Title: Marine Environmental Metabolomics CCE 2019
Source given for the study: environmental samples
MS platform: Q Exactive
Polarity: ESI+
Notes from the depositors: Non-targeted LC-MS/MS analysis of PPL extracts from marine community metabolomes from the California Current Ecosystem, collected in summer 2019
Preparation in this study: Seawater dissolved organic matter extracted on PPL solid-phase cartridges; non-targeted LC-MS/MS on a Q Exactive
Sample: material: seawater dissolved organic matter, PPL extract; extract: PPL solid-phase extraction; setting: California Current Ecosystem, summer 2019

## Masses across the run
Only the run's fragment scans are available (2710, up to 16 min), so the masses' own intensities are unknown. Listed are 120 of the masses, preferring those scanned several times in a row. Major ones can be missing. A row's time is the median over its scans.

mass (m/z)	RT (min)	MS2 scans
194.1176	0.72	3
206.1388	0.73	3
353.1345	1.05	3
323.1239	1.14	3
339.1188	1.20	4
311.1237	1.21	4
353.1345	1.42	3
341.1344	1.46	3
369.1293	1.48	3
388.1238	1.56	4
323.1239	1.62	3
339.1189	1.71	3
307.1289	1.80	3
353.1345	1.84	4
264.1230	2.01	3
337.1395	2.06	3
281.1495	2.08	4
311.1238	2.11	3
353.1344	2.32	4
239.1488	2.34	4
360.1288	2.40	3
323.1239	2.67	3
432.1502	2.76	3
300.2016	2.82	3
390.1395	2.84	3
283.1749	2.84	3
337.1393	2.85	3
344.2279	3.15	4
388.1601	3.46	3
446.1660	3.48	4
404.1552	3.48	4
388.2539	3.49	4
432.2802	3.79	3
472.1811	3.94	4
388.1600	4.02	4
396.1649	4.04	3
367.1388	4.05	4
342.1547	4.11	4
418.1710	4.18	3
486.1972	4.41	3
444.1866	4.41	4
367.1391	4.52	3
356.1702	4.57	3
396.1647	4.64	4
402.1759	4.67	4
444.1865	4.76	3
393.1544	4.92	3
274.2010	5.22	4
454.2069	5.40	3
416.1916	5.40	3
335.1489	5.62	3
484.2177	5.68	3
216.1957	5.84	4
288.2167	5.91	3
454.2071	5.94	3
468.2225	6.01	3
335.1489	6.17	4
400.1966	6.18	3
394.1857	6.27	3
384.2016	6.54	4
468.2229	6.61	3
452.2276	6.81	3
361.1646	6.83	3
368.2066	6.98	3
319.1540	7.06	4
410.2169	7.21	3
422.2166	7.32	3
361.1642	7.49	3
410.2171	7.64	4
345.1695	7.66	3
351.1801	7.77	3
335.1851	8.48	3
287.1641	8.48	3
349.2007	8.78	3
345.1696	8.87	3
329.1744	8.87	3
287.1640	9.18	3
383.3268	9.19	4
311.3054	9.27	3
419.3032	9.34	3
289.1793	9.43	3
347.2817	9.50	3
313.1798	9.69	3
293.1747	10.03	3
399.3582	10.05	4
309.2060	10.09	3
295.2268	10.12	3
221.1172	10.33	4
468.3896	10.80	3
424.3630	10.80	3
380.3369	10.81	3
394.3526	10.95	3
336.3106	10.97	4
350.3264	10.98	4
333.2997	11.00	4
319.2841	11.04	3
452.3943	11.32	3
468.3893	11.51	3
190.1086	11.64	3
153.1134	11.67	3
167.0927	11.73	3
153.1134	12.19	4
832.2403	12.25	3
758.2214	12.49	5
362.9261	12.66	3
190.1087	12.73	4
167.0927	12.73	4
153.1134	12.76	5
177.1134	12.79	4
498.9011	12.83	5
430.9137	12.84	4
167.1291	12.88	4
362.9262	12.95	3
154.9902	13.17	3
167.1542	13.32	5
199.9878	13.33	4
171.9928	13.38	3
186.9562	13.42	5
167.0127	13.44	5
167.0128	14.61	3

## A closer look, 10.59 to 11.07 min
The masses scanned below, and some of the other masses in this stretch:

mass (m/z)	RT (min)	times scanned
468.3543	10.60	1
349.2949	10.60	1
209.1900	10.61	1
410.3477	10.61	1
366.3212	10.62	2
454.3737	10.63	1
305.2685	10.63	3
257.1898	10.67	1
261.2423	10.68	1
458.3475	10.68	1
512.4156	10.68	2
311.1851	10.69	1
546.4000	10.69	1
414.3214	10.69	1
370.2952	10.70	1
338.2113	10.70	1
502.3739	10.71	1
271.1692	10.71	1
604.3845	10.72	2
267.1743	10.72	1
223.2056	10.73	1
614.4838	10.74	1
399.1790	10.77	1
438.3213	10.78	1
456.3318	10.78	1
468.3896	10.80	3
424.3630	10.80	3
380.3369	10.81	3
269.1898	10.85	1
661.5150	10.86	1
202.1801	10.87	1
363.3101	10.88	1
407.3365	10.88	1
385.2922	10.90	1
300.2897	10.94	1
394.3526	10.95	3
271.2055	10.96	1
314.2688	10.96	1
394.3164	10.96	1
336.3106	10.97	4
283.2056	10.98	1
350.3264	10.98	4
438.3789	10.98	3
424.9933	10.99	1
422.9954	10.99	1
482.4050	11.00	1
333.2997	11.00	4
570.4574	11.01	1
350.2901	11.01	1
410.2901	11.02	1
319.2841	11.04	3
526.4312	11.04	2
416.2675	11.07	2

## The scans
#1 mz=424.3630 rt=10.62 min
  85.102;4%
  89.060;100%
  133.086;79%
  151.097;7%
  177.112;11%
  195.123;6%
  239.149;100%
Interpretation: Likely Laureth-5, CCCCCCCCCCCCOCCOCCOCCOCCOCCO or a close isomer (C22H46O6, [M+NH4]+). Class: Organooxygen compounds.
Candidates for C22H46O6 [M+NH4]+, with the chance of each: Laureth-5, CCCCCCCCCCCCOCCOCCOCCOCCOCCO 49%; CCCCCCCCCCC(C)OCCOCCOCCOCCOCCO 17%; CCCCCCCCCC(CC)OCCOCCOCCOCCOCCO 9%; CCCCCCCC(CCCC)OCCOCCOCCOCCOCCO 4%; other 21%
Peak assignments: 85.102: C6H13+; 151.097: C6H15O4+; 195.123: C8H19O5+; 239.149: C10H23O6+

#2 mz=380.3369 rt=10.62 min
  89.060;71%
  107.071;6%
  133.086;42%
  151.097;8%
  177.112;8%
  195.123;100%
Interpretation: [M+NH4]+ of C20H42O5; a weak lead is 3,6,9,12-Tetraoxatetracosan-1-ol, CCCCCCCCCCCCOCCOCCOCCOCCO or something close to it.
Peak assignments: 107.071: C4H11O3+; 151.097: C6H15O4+; 195.123: C8H19O5+

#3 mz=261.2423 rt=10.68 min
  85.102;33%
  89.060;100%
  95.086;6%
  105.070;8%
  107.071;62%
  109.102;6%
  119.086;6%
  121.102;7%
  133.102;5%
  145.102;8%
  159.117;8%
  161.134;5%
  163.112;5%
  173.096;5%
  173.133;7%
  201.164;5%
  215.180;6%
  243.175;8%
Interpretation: [M+H]+ of C15H32O3; a weak lead is 2-(2-undecoxyethoxy)ethanol, CCCCCCCCCCCOCCOCCO or something close to it.
Candidates for C15H32O3 [M+H]+, with the chance of each: 2-(2-undecoxyethoxy)ethanol, CCCCCCCCCCCOCCOCCO 24%; other 76%
Peak assignments: 85.102: C6H13+; 95.086: C7H11+; 107.071: C4H11O3+; 109.102: C8H13+; 121.102: C9H13+

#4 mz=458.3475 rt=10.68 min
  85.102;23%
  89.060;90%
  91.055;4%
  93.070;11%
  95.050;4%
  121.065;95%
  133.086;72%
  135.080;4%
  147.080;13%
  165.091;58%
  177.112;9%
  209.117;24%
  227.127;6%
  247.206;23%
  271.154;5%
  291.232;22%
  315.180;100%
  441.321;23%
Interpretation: Ion formula C25H48NO6+; adduct and structure open.
Peak assignments: 85.102: C6H13+; 91.055: C7H7+; 93.070: C7H9+; 95.050: C6H7O+; 121.065: C8H9O+; 135.080: C9H11O+; 147.080: C10H11O+; 165.091: C10H13O2+; 209.117: C12H17O3+; 247.206: C17H27O+; 441.321: C25H45O6+ loss of NH3

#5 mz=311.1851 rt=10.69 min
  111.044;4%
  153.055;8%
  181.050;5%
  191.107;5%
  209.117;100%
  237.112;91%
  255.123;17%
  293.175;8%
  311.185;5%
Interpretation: Ion C17H27O5+, likely [M+H]+ of C17H26O5; structure open.
Peak assignments: 111.044: C6H7O2+; 153.055: C8H9O3+; 181.050: C9H9O4+; 191.107: C12H15O2+; 209.117: C12H17O3+; 237.112: C13H17O4+ loss of C4H10O; 255.123: C13H19O5+ loss of C4H8; 311.185: C17H27O5+ precursor

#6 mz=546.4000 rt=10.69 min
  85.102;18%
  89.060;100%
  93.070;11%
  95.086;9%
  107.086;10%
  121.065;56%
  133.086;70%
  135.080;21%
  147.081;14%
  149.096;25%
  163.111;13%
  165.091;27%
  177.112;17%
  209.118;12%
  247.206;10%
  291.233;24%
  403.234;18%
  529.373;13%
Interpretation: [M+NH4]+ of C29H52O8; a weak lead is CCCCCCCCCc1ccc(OCCOCCOCCOCCOCCOCCOCCO)cc1 or something close to it.
Candidates for C29H52O8 [M+NH4]+, with the chance of each: CCCCCCCCCc1ccc(OCCOCCOCCOCCOCCOCCOCCO)cc1 23%; CCCCCCC(C)(C)c1ccc(OCCOCCOCCOCCOCCOCCOCCO)cc1 11%; CCCCCCCCCc1ccccc1OCCOCCOCCOCCOCCOCCOCCO 5%; CCC(C)CCC(CC)c1ccc(OCCOCCOCCOCCOCCOCCOCCO)cc1 4%; other 57%
Peak assignments: 85.102: C6H13+; 93.070: C7H9+; 95.086: C7H11+; 107.086: C8H11+; 121.065: C8H9O+; 135.080: C9H11O+; 147.081: C10H11O+; 149.096: C10H13O+; 163.111: C11H15O+; 165.091: C10H13O2+; 209.118: C12H17O3+; 247.206: C17H27O+; 291.233: C19H31O2+; 403.234: C20H35O8+

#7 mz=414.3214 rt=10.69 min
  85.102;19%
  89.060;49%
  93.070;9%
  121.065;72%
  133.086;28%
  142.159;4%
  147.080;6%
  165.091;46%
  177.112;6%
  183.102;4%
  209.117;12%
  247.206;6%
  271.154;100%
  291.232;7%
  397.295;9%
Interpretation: Ion C23H44NO5+, likely [M+NH4]+ of C23H40O5; structure open.
Peak assignments: 85.102: C6H13+; 93.070: C7H9+; 121.065: C8H9O+; 147.080: C10H11O+; 165.091: C10H13O2+; 183.102: C10H15O3+; 209.117: C12H17O3+; 271.154: C14H23O5+

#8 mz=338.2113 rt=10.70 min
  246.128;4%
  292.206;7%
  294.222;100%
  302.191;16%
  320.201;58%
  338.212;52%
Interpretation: Ion formula C22H28NO2+; adduct and structure open.

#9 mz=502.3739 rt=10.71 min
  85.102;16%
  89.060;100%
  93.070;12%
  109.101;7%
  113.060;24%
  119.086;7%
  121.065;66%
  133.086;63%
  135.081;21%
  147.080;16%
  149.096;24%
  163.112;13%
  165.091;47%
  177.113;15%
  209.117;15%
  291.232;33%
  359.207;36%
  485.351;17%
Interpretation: Ion C27H52NO7+, likely [M+NH4]+ of C27H48O7; structure open.
Candidates for C27H48O7 [M+NH4]+, with the chance of each: CCCCCCC(C)(C)c1ccc(OCCOCCOCCOCCOCCOCCO)cc1 21%; CCCCCCCCCc1ccc(OCCOCCOCCOCCOCCOCCO)cc1 14%; other 65%
Peak assignments: 85.102: C6H13+; 93.070: C7H9+; 109.101: C8H13+; 113.060: C6H9O2+; 119.086: C9H11+; 121.065: C8H9O+; 135.081: C9H11O+; 147.080: C10H11O+; 149.096: C10H13O+; 163.112: C11H15O+; 165.091: C10H13O2+; 359.207: C18H31O7+

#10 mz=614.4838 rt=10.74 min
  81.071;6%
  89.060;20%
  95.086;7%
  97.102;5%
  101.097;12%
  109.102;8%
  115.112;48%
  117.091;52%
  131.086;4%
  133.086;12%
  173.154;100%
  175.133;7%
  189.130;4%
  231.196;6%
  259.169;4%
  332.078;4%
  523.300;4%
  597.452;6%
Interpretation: Ion C31H68NO10+, likely [M+NH4]+ of C31H64O10; structure open. Class: Organooxygen compounds.
Candidates for C31H64O10 [M+NH4]+, with the chance of each: CCCCOCC(C)OCC(C)OCC(C)OCC(C)OCC(C)OCC(C)OCC(C)OCC(C)OCC(C)O 43%; CCCCOC(C)COC(C)COC(C)COC(C)COC(C)COC(C)COC(C)COC(C)COC(C)CO 14%; other 43%
Peak assignments: 81.071: C6H9+; 89.060: C4H9O2+; 95.086: C7H11+; 97.102: C7H13+; 101.097: C6H13O+; 109.102: C8H13+; 115.112: C7H15O+; 117.091: C6H13O2+; 131.086: C10H11+; 133.086: C6H13O3+; 173.154: C10H21O2+; 175.133: C9H19O3+; 231.196: C13H27O3+; 259.169: C17H23O2+

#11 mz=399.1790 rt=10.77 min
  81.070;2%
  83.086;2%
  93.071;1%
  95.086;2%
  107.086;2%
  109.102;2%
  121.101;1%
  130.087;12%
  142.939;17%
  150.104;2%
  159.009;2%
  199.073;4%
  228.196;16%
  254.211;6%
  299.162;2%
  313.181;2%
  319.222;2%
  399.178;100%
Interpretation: By mass alone: 130.087 C6H12NO2+, 121.101 C9H13+, 109.102 C8H13+, 107.086 C8H11+, 95.086 C7H11+, 93.071 C7H9+, 83.086 C6H11+, 81.070 C6H9+.

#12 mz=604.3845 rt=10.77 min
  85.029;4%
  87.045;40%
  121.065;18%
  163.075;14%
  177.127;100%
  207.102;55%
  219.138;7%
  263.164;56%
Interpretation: [M+NH4]+ of C34H50O8, probably Cc1cc(CCC(=O)OCCOCCOCCOC(=O)CCc2cc(C)c(O)c(C(C)(C)C)c2)cc(C(C)(C)C)c1O.
Candidates for C34H50O8 [M+NH4]+, with the chance of each: Cc1cc(CCC(=O)OCCOCCOCCOC(=O)CCc2cc(C)c(O)c(C(C)(C)C)c2)cc(C(C)(C)C)c1O 84%; other 16%
Peak assignments: 85.029: C4H5O2+; 87.045: C4H7O2+; 121.065: C8H9O+; 163.075: C10H11O2+; 177.127: C12H17O+; 207.102: C12H15O3+; 219.138: C14H19O2+; 263.164: C16H23O3+

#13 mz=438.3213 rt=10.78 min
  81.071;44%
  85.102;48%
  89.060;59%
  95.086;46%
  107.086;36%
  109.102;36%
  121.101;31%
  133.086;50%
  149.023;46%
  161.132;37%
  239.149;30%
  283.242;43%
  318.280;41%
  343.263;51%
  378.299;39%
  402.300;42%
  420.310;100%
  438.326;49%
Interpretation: Ion formula C25H44NO5+; adduct and structure open.
Peak assignments: 81.071: C6H9+; 85.102: C6H13+; 95.086: C7H11+; 107.086: C8H11+; 109.102: C8H13+; 121.101: C9H13+; 149.023: C8H5O3+; 161.132: C12H17+; 318.280: C21H36NO+; 343.263: C23H35O2+; 438.326: C25H44NO5+ precursor

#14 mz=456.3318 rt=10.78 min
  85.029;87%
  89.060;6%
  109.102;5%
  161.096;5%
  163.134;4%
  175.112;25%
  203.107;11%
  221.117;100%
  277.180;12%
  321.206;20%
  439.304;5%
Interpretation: Best ion formula, uncertain: C25H46NO6+.
Peak assignments: 85.029: C4H5O2+; 109.102: C8H13+; 161.096: C11H13O+; 163.134: C8H19O3+; 175.112: C12H15O+; 203.107: C13H15O2+; 221.117: C13H17O3+

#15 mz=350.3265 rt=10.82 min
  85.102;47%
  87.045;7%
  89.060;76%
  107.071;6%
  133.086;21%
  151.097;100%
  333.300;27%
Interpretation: [M+NH4]+ of C19H40O4; a weak lead is 2-[2-(2-tridecoxyethoxy)ethoxy]ethanol, CCCCCCCCCCCCCOCCOCCOCCO or something close to it. Class: Organooxygen compounds.
Peak assignments: 85.102: C6H13+; 87.045: C4H7O2+; 107.071: C4H11O3+; 151.097: C6H15O4+; 333.300: C19H41O4+ loss of NH3

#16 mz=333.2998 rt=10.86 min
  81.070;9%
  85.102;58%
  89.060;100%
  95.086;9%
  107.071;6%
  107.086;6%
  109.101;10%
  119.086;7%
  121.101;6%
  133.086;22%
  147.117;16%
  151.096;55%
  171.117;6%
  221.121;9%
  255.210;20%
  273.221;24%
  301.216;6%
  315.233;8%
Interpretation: Comes out with scan 15, and together they fit one molecule, C19H40O4, as [M+NH4]+ there and [M+H]+ here. [M+H]+ of C19H40O4; a weak lead is 2-[2-(2-tridecoxyethoxy)ethoxy]ethanol, CCCCCCCCCCCCCOCCOCCOCCO or something close to it.
Candidates for C19H40O4 [M+H]+, with the chance of each: 2-[2-(2-tridecoxyethoxy)ethoxy]ethanol, CCCCCCCCCCCCCOCCOCCOCCO 27%; other 73%
Peak assignments: 81.070: C6H9+; 85.102: C6H13+; 95.086: C7H11+; 107.071: C4H11O3+; 107.086: C8H11+; 109.101: C8H13+; 119.086: C9H11+; 121.101: C9H13+; 147.117: C11H15+; 151.096: C6H15O4+

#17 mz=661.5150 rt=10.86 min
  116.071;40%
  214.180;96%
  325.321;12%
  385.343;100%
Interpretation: Tentative formulas, best first: C39H69N2O6+, score 0.53. Assuming C39H69N2O6+: assigned ions: 385.343 C22H45N2O3+, 325.321 C20H41N2O+, 214.180 C12H24NO2+, 116.071 C5H10NO2+.

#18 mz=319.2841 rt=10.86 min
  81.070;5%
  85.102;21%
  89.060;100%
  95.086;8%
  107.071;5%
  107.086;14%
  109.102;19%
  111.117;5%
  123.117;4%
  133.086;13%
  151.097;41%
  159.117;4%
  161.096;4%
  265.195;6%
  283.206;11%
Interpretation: Likely Triethylene Glycol Monododecyl Ether, CCCCCCCCCCCCOCCOCCOCCO or a close isomer (C18H38O4, [M+H]+).
Peak assignments: 81.070: C6H9+; 85.102: C6H13+; 95.086: C7H11+; 107.071: C4H11O3+; 107.086: C8H11+; 109.102: C8H13+; 111.117: C8H15+; 123.117: C9H15+; 151.097: C6H15O4+

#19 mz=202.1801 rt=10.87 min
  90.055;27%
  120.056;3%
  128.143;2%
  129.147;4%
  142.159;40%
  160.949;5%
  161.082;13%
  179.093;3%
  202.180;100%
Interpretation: Ion C11H24NO2+, likely [M+H]+ of C11H23NO2; structure open. Class: Carboxylic acids and derivatives. A better scan would help confirm this.
Candidates for C11H23NO2 [M+H]+, with the chance of each: CCCCCC(CC)NC(C)C(=O)O 20%; 3-(octylamino)propanoic acid, CCCCCCCCNCCC(=O)O 3%; other 77%
Peak assignments: 90.055: C3H8NO2+; 128.143: C8H18N+ loss of C3H6O2; 142.159: C9H20N+ loss of C2H4O2; 202.180: C11H24NO2+ precursor

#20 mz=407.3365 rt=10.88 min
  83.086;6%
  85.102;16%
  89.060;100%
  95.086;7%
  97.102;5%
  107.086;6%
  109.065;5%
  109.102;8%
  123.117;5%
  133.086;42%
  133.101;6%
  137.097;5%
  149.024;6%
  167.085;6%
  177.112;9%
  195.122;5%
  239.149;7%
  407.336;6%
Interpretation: [M+H]+ of C22H46O6; a weak lead is Laureth-5, CCCCCCCCCCCCOCCOCCOCCOCCOCCO or something close to it.
Candidates for C22H46O6 [M+H]+, with the chance of each: Laureth-5, CCCCCCCCCCCCOCCOCCOCCOCCOCCO 23%; other 77%
Peak assignments: 83.086: C6H11+; 85.102: C6H13+; 95.086: C7H11+; 97.102: C7H13+; 107.086: C8H11+; 109.065: C7H9O+; 109.102: C8H13+; 123.117: C9H15+; 133.101: C10H13+; 137.097: C9H13O+; 239.149: C10H23O6+; 407.336: C22H47O6+ precursor

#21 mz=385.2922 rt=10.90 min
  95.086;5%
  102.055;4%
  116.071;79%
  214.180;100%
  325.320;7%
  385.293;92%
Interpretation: Ion formula C20H42NaO5+; adduct and structure open. This ion alone may not settle the call. Much of the strong signal is not assigned to this ion.

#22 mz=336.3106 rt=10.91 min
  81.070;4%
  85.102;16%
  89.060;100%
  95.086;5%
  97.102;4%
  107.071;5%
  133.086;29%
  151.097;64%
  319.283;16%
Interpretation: Elutes with scan 18, and the two masses fit one molecule, C18H38O4, as [M+H]+ there and [M+NH4]+ here. Likely Triethylene Glycol Monododecyl Ether, CCCCCCCCCCCCOCCOCCOCCO or a close isomer (C18H38O4, [M+NH4]+).
Peak assignments: 81.070: C6H9+; 85.102: C6H13+; 95.086: C7H11+; 97.102: C7H13+; 107.071: C4H11O3+; 151.097: C6H15O4+

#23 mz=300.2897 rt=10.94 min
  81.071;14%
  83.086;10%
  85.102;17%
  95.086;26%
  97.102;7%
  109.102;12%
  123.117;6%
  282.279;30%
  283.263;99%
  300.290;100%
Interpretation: Likely Palmitoylethanolamide, CCCCCCCCCCCCCCCC(=O)NCCO or a close isomer (C18H37NO2, [M+H]+).
Peak assignments: 81.071: C6H9+; 83.086: C6H11+; 85.102: C6H13+; 95.086: C7H11+; 97.102: C7H13+; 109.102: C8H13+; 123.117: C9H15+; 282.279: C18H36NO+ loss of H2O; 283.263: C18H35O2+ loss of NH3; 300.290: C18H38NO2+ precursor

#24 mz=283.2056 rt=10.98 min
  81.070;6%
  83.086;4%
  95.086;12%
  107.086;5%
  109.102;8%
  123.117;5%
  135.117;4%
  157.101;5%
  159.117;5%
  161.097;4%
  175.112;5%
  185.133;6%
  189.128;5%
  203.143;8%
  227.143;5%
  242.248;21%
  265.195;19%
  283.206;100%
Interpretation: Ion formula C20H27O+; adduct and structure open.
Peak assignments: 81.070: C6H9+; 83.086: C6H11+; 95.086: C7H11+; 107.086: C8H11+; 109.102: C8H13+; 123.117: C9H15+; 135.117: C10H15+; 157.101: C12H13+; 159.117: C12H15+; 161.097: C11H13O+; 175.112: C12H15O+; 185.133: C14H17+ loss of C6H10O; 189.128: C13H17O+ loss of C7H10; 203.143: C14H19O+ loss of C6H8; 227.143: C16H19O+ loss of C4H8; 283.206: C20H27O+ precursor

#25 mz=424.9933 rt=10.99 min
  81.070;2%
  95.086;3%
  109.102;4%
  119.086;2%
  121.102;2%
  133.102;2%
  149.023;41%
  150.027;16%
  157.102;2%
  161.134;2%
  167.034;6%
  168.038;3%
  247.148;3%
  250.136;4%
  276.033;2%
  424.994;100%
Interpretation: By mass alone: 149.023 C8H5O3+, 109.102 C8H13+, 95.086 C7H11+, 81.070 C6H9+. Commonly read as 149.023 (phthalate), though other structures fit.

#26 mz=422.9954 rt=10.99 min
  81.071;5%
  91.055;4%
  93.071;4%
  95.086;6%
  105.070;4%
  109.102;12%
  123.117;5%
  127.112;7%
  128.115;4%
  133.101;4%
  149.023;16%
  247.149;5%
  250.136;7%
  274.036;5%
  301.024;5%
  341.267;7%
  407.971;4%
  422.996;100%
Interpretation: By mass alone: 133.101 C10H13+, 127.112 C8H15O+, 123.117 C9H15+, 109.102 C8H13+, 105.070 C8H9+, 95.086 C7H11+, 93.071 C7H9+, 91.055 C7H7+, 81.071 C6H9+. Commonly read as 91.055 (benzyl or tropylium), though other structures fit.

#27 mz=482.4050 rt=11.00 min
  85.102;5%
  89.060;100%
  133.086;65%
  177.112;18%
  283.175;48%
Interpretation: Ion C25H56NO7+, likely [M+NH4]+ of C25H52O7; structure open.
Candidates for C25H52O7 [M+NH4]+, with the chance of each: CCCCCCCCCCCCCOCCOCCOCCOCCOCCOCCO 27%; CCCCCCCCCCCC(C)OCCOCCOCCOCCOCCOCCO (in silico) 8%; other 65%
Peak assignments: 85.102: C6H13+; 283.175: C12H27O7+

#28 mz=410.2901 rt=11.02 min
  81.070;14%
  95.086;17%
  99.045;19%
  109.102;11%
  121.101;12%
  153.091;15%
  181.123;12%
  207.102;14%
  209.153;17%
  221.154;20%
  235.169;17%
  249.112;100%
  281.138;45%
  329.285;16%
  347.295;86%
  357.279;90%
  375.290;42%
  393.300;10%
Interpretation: Best ion formula, uncertain: C23H40NO5+. A better scan would help confirm this.

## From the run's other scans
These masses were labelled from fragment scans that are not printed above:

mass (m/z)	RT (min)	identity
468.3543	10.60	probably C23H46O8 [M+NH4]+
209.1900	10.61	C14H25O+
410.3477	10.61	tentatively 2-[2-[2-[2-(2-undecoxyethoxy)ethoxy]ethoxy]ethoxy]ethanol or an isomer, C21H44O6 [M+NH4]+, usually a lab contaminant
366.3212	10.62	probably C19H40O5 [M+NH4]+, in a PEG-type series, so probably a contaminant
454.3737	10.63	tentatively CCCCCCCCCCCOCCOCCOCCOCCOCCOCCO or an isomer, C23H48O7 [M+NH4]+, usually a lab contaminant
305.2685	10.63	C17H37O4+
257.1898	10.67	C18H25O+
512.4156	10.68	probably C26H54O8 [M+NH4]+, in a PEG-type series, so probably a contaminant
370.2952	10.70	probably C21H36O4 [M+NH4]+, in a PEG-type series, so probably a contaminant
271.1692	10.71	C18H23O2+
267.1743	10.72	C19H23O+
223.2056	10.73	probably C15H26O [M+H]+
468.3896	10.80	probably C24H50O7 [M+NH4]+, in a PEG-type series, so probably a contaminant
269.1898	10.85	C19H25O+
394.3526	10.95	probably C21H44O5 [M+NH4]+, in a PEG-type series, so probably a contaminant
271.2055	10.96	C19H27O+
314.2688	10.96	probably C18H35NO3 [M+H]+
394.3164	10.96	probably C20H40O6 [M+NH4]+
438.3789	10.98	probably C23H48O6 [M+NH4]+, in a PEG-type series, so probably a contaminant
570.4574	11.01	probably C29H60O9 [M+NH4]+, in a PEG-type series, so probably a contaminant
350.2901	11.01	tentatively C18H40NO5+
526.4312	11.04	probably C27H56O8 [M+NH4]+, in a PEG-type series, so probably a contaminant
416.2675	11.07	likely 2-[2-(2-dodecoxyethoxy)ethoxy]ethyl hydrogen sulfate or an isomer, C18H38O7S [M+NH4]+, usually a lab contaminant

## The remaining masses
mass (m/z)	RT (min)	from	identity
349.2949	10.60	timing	probably [M+H]+ of the molecule that gives 366.3212 (C19H40O5), in a PEG-type series, so probably a contaminant
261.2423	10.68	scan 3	tentatively 2-(2-undecoxyethoxy)ethanol or an isomer, C15H32O3 [M+H]+, usually a lab contaminant
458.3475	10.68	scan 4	C25H48NO6+, in a PEG-type series, so probably a contaminant
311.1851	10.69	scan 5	probably C17H26O5 [M+H]+
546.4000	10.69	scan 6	tentatively CCCCCCCCCc1ccc(OCCOCCOCCOCCOCCOCCOCCO)cc1 or an isomer, C29H52O8 [M+NH4]+, usually a lab contaminant
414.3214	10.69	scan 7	probably C23H40O5 [M+NH4]+, in a PEG-type series, so probably a contaminant
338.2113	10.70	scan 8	probably C22H28NO2+
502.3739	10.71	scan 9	probably C27H48O7 [M+NH4]+, in a PEG-type series, so probably a contaminant
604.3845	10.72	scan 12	likely Cc1cc(CCC(=O)OCCOCCOCCOC(=O)CCc2cc(C)c(O)c(C(C)(C)C)c2)cc(C(C)(C)C)c1O, C34H50O8 [M+NH4]+, usually a lab contaminant
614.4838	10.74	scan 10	probably C31H64O10 [M+NH4]+, in a PEG-type series, so probably a contaminant
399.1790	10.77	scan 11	unlabelled
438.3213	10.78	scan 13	C25H44NO5+
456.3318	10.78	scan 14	tentatively C25H46NO6+
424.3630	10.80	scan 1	likely Laureth-5 or an isomer, C22H46O6 [M+NH4]+, usually a lab contaminant
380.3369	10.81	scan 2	tentatively 3,6,9,12-Tetraoxatetracosan-1-ol or an isomer, C20H42O5 [M+NH4]+, usually a lab contaminant
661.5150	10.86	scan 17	unlabelled
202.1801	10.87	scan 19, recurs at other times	probably C11H23NO2 [M+H]+ (perhaps background, or a peak's tail)
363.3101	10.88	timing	probably [M+H]+ of the molecule that gives 380.3369 (tentatively 3,6,9,12-Tetraoxatetracosan-1-ol or an isomer), usually a lab contaminant
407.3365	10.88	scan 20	tentatively Laureth-5 or an isomer, C22H46O6 [M+H]+, usually a lab contaminant
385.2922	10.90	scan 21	probably C20H42NaO5+ (the spectrum may be mixed)
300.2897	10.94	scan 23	likely Palmitoylethanolamide or an isomer, C18H37NO2 [M+H]+
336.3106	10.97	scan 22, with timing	probably [M+NH4]+ of the molecule that gives 319.2841 (likely Triethylene Glycol Monododecyl Ether or an isomer), usually a lab contaminant
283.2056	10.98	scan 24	C20H27O+
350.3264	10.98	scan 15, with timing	probably [M+NH4]+ of the molecule that gives 333.2997 (tentatively 2-[2-(2-tridecoxyethoxy)ethoxy]ethanol or an isomer), usually a lab contaminant
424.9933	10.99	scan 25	unlabelled
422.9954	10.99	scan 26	unlabelled
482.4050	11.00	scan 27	probably C25H52O7 [M+NH4]+, in a PEG-type series, so probably a contaminant
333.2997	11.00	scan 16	tentatively 2-[2-(2-tridecoxyethoxy)ethoxy]ethanol or an isomer, C19H40O4 [M+H]+, usually a lab contaminant
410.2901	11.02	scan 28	tentatively C23H40NO5+
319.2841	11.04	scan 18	likely Triethylene Glycol Monododecyl Ether or an isomer, C18H38O4 [M+H]+, usually a lab contaminant

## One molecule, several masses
- At 10.62 min, 2 masses probably come from one molecule, C19H40O5, in a PEG-type series, so probably a contaminant: 366.3212 [M+NH4]+ and 349.2949 [M+H]+.
- At 10.81 min, 2 masses probably come from one molecule, tentatively 3,6,9,12-Tetraoxatetracosan-1-ol or an isomer (C20H42O5), usually a lab contaminant: 380.3369 [M+NH4]+ and 363.3101 [M+H]+.
- At 11.00 min, 2 masses probably come from one molecule, tentatively 2-[2-(2-tridecoxyethoxy)ethoxy]ethanol or an isomer (C19H40O4), usually a lab contaminant: 333.2997 [M+H]+ and 350.3264 [M+NH4]+.
- At 11.04 min, 2 masses probably come from one molecule, likely Triethylene Glycol Monododecyl Ether or an isomer (C18H38O4), usually a lab contaminant: 319.2841 [M+H]+ and 336.3106 [M+NH4]+.